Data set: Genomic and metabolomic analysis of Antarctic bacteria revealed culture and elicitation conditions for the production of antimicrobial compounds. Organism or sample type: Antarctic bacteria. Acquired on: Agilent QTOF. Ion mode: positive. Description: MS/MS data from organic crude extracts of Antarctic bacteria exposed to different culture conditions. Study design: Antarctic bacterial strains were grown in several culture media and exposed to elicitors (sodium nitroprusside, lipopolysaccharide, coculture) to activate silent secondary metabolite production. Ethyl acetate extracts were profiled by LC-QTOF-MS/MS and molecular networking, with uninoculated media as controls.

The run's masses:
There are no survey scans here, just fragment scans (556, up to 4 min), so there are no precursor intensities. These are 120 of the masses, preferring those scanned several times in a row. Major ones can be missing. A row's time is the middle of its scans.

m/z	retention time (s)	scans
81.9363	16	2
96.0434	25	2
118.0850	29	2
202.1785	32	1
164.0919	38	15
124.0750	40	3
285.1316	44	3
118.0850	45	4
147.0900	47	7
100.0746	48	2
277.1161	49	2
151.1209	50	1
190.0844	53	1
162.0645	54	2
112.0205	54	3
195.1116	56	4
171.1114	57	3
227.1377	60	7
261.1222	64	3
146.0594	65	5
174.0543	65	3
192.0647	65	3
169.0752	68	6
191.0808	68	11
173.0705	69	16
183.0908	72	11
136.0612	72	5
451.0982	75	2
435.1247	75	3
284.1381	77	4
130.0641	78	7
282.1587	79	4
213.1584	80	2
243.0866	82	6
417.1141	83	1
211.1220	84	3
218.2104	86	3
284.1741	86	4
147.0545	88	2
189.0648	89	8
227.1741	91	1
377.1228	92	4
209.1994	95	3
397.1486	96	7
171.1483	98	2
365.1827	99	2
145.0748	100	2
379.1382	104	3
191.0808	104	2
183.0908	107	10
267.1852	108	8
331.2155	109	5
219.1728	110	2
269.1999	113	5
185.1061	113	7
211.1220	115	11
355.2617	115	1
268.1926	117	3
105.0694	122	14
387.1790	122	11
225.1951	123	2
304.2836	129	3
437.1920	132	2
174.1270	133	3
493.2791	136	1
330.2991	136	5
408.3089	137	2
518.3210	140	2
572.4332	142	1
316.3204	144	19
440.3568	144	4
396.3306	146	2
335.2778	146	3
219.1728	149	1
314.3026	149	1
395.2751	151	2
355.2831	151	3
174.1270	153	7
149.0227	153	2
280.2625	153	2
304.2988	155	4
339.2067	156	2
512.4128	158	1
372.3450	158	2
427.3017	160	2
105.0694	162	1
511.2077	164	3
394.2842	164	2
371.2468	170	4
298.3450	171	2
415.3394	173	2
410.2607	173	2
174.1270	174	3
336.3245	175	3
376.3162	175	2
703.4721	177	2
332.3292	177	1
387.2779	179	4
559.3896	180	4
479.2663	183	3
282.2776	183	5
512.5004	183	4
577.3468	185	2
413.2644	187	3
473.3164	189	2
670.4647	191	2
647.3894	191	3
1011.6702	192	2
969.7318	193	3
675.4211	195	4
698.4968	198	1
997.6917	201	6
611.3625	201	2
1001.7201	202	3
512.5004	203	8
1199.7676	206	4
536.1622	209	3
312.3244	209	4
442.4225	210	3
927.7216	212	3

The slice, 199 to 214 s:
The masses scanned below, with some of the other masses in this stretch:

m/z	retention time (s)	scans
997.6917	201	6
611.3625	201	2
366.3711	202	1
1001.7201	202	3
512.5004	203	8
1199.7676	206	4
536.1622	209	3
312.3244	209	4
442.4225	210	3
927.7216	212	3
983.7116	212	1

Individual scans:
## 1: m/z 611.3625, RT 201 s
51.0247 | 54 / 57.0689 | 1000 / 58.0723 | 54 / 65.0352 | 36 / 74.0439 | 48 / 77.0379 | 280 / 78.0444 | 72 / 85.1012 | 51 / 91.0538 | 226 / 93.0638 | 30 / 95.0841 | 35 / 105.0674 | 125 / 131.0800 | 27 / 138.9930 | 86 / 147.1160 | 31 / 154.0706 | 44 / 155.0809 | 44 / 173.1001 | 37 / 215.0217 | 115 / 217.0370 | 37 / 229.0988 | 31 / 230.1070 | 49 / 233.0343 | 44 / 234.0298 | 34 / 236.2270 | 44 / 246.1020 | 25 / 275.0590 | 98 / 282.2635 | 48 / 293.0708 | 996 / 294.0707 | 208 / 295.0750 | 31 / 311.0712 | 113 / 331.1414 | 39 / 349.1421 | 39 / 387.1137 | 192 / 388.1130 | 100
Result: C40H52O3P+; most likely C40H51O3P as [M+H]+. No structure assigned. (p = 0.95). Class: Benzene and substituted derivatives.
Structure candidates for C40H51O3P [M+H]+, most likely first: 7% CC(C)(C)c1ccc(OP(=O)(Oc2ccc(C(C)(C)C)cc2C(C)(C)C)c2ccc(-c3ccccc3)cc2)c(C(C)(C)C)c1; 5% CC(C)(C)c1ccc(OP(Oc2ccccc2-c2ccccc2)Oc2ccc(C(C)(C)C)cc2C(C)(C)C)c(C(C)(C)C)c1 (in silico); 3% CC(C)(C)c1ccc(OP(Oc2ccc(-c3ccccc3)cc2)Oc2ccc(C(C)(C)C)cc2C(C)(C)C)c(C(C)(C)C)c1 (in silico); 85% other
Fragment ions: 57.0689 C4H9+; 77.0379 C6H5+; 85.1012 C6H13+; 91.0538 C7H7+; 233.0343 C12H10O3P+; 387.1137 C24H20O3P+

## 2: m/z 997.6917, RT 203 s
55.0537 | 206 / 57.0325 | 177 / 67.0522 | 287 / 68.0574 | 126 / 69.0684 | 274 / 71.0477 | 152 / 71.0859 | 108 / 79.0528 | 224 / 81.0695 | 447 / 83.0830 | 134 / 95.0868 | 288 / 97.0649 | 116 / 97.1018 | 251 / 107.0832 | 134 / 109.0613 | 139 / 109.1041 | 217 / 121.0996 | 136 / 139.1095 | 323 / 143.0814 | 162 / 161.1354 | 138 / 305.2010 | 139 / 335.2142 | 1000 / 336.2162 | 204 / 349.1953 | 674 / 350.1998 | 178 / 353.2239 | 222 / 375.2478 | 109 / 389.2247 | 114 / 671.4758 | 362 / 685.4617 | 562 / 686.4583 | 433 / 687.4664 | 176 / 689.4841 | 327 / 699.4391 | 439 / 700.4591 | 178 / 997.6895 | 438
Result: Composition C57H98NaO12+; not identified further. (p = 0.95).
Fragment ions: 55.0537 C4H7+; 57.0325 C3H5O+; 69.0684 C5H9+; 71.0477 C4H7O+; 71.0859 C5H11+; 81.0695 C6H9+; 95.0868 C7H11+; 97.0649 C6H9O+; 97.1018 C7H13+; 109.0613 C5H10NaO+; 139.1095 C7H16NaO+; 375.2478 C21H36NaO4+; 671.4758 C37H67O10+; 997.6895 C57H98NaO12+ precursor

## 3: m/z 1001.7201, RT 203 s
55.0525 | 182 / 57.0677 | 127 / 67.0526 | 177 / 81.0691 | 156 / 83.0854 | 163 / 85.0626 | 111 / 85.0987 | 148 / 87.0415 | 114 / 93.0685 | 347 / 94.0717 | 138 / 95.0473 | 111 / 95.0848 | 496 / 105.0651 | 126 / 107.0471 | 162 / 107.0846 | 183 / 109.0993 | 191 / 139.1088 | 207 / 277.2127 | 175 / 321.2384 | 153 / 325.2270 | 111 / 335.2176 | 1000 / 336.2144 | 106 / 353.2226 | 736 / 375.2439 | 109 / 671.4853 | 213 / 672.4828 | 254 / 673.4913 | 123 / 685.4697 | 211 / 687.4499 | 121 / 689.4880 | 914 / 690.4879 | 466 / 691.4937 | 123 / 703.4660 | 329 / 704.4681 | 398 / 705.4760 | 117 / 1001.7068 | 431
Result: Best ion formula, uncertain: C57H102NaO12+.
Fragment ions: 55.0525 C4H7+; 81.0691 C6H9+; 83.0854 C6H11+; 95.0848 C7H11+; 107.0471 C5H8NaO+; 107.0846 C8H11+; 139.1088 C7H16NaO+; 673.4913 C37H69O10+; 685.4697 C39H66NaO8+

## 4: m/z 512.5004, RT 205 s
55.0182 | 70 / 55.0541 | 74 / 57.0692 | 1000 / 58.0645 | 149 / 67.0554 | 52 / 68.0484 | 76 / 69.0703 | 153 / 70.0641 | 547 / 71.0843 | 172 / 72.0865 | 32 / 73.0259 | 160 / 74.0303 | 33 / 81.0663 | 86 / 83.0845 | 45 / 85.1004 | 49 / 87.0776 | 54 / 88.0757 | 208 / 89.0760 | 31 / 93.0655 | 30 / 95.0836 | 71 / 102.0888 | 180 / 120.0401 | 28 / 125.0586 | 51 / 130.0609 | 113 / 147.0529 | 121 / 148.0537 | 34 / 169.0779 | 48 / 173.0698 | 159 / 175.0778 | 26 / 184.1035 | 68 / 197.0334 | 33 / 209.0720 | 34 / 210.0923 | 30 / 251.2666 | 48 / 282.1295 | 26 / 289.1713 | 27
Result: Candidate ion formulas, none certain: C32H66NO3+ 0.64. Assuming C32H66NO3+: peaks explained: 125.0586 C7H9O2+, 95.0836 C7H11+, 88.0757 C4H10NO+, 85.1004 C6H13+, 83.0845 C6H11+, 71.0843 C5H11+, 70.0641 C4H8N+, 69.0703 C5H9+, 68.0484 C4H6N+, 67.0554 C5H7+, 58.0645 C3H8N+, 57.0692 C4H9+, 55.0541 C4H7+, 55.0182 C3H3O+. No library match.

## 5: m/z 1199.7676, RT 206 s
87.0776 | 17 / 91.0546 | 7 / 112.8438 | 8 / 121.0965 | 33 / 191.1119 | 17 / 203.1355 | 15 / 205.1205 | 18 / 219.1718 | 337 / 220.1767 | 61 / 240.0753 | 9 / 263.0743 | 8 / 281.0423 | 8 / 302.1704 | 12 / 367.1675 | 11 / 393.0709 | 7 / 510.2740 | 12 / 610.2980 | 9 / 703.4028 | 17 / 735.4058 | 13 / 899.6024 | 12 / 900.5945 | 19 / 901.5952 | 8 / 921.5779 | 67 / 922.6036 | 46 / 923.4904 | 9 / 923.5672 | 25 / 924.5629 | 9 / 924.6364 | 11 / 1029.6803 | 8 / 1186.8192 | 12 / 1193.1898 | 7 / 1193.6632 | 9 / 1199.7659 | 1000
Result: Likely Antioxidant 1010, CC(C)(C)c1cc(CCC(=O)OCC(COC(=O)CCc2cc(C(C)(C)C)c(O)c(C(C)(C)C)c2)(COC(=O)CCc2cc(C(C)(C)C)c(O)c(C(C)(C)C)c2)COC(=O)CCc2cc(C(C)(C)C)c(O)c(C(C)(C)C)c2)cc(C(C)(C)C)c1O (C73H108O12, [M+Na]+). (p = 0.86). Class: Carboxylic acids and derivatives. This scan alone may not settle the call.
Structure candidates for C73H108O12 [M+Na]+, most likely first: 86% Antioxidant 1010, CC(C)(C)c1cc(CCC(=O)OCC(COC(=O)CCc2cc(C(C)(C)C)c(O)c(C(C)(C)C)c2)(COC(=O)CCc2cc(C(C)(C)C)c(O)c(C(C)(C)C)c2)COC(=O)CCc2cc(C(C)(C)C)c(O)c(C(C)(C)C)c2)cc(C(C)(C)C)c1O; 14% other

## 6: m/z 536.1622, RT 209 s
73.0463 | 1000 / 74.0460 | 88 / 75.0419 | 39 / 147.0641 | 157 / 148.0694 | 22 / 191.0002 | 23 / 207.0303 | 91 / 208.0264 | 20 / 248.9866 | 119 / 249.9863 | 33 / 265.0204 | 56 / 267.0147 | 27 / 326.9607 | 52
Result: Likely siloxane background ion. (p = 0.95)

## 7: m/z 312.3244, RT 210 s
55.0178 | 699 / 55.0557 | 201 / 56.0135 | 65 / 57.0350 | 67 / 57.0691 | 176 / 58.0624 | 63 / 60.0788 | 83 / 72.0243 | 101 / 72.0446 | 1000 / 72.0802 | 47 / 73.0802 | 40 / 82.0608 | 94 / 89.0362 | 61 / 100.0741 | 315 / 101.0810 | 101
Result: C20H42NO+; most likely C20H41NO as [M+H]+. No structure assigned. (p = 0.87). Class: Fatty Acyls.
Fragment ions: 55.0178 C3H3O+; 57.0691 C4H9+; 72.0446 C3H6NO+; 72.0802 C4H10N+; 100.0741 C5H10NO+

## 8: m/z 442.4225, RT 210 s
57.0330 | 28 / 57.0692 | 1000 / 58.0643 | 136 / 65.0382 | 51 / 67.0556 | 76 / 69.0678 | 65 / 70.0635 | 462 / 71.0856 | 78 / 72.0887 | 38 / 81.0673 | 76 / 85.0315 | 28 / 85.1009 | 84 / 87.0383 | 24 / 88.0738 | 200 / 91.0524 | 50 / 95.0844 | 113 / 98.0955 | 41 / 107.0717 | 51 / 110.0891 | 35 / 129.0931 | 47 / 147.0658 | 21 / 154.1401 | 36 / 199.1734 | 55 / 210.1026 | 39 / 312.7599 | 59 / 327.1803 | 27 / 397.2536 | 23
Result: Candidate ion formulas, none certain: C27H56NO3+ 0.74. The first would be C27H55NO3 as [M+H]+. Assuming C27H56NO3+: assigned ions: 98.0955 C6H12N+, 95.0844 C7H11+, 91.0524 C7H7+, 88.0738 C4H10NO+, 85.1009 C6H13+, 71.0856 C5H11+, 70.0635 C4H8N+, 67.0556 C5H7+, 65.0382 C5H5+, 58.0643 C3H8N+, 57.0692 C4H9+. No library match.

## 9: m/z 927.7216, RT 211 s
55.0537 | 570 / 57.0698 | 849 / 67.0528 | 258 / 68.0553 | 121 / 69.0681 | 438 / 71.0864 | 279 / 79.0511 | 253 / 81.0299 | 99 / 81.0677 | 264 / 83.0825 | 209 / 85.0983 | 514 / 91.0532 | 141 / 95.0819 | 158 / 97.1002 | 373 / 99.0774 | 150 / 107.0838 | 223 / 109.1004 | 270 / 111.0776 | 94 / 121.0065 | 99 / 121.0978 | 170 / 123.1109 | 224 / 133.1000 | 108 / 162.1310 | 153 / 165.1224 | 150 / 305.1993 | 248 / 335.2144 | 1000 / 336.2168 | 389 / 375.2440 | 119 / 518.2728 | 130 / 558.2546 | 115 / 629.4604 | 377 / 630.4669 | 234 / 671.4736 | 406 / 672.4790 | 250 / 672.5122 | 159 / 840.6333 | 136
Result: Composition C55H100NaO9+; not identified further. (p = 0.95). Class: Glycerolipids. This scan alone may not settle the call.
Fragment ions: 55.0537 C4H7+; 57.0698 C4H9+; 69.0681 C5H9+; 71.0864 C5H11+; 81.0299 C3H6NaO+; 97.1002 C7H13+; 109.1004 C8H13+; 111.0776 C5H12NaO+

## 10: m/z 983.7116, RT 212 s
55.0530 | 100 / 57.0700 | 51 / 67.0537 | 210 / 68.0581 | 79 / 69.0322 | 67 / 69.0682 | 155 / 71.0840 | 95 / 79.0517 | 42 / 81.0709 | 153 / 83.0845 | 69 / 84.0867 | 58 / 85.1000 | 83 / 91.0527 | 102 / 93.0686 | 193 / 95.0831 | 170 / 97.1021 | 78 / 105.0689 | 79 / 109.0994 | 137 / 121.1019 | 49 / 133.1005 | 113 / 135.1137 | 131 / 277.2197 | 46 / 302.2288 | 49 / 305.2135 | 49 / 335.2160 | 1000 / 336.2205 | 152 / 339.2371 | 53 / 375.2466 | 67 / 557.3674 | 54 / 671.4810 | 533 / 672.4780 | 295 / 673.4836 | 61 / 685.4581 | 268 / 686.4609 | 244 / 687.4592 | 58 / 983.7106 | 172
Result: C57H100NaO11+; most likely C57H100O11 as [M+Na]+. No structure assigned. (p = 0.94).
Fragment ions: 55.0530 C4H7+; 57.0700 C4H9+; 67.0537 C5H7+; 69.0682 C5H9+; 71.0840 C5H11+; 81.0709 C6H9+; 83.0845 C6H11+; 85.1000 C6H13+; 97.1021 C7H13+; 105.0689 C8H9+; 121.1019 C9H13+; 133.1005 C10H13+; 335.2160 C18H32NaO4+; 339.2371 C16H35O7+; 375.2466 C21H36NaO4+; 983.7106 C57H100NaO11+ precursor

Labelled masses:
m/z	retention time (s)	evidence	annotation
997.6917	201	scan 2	C57H98NaO12+
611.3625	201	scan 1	probably C40H51O3P [M+H]+
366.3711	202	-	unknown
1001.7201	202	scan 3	tentatively C57H102NaO12+
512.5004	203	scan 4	unknown
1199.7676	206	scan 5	likely Antioxidant 1010, C73H108O12 [M+Na]+, usually a lab contaminant
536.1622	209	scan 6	probably a siloxane background ion
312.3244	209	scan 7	probably C20H41NO [M+H]+
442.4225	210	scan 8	unknown
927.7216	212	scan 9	probably C55H100NaO9+
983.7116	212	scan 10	probably C57H100O11 [M+Na]+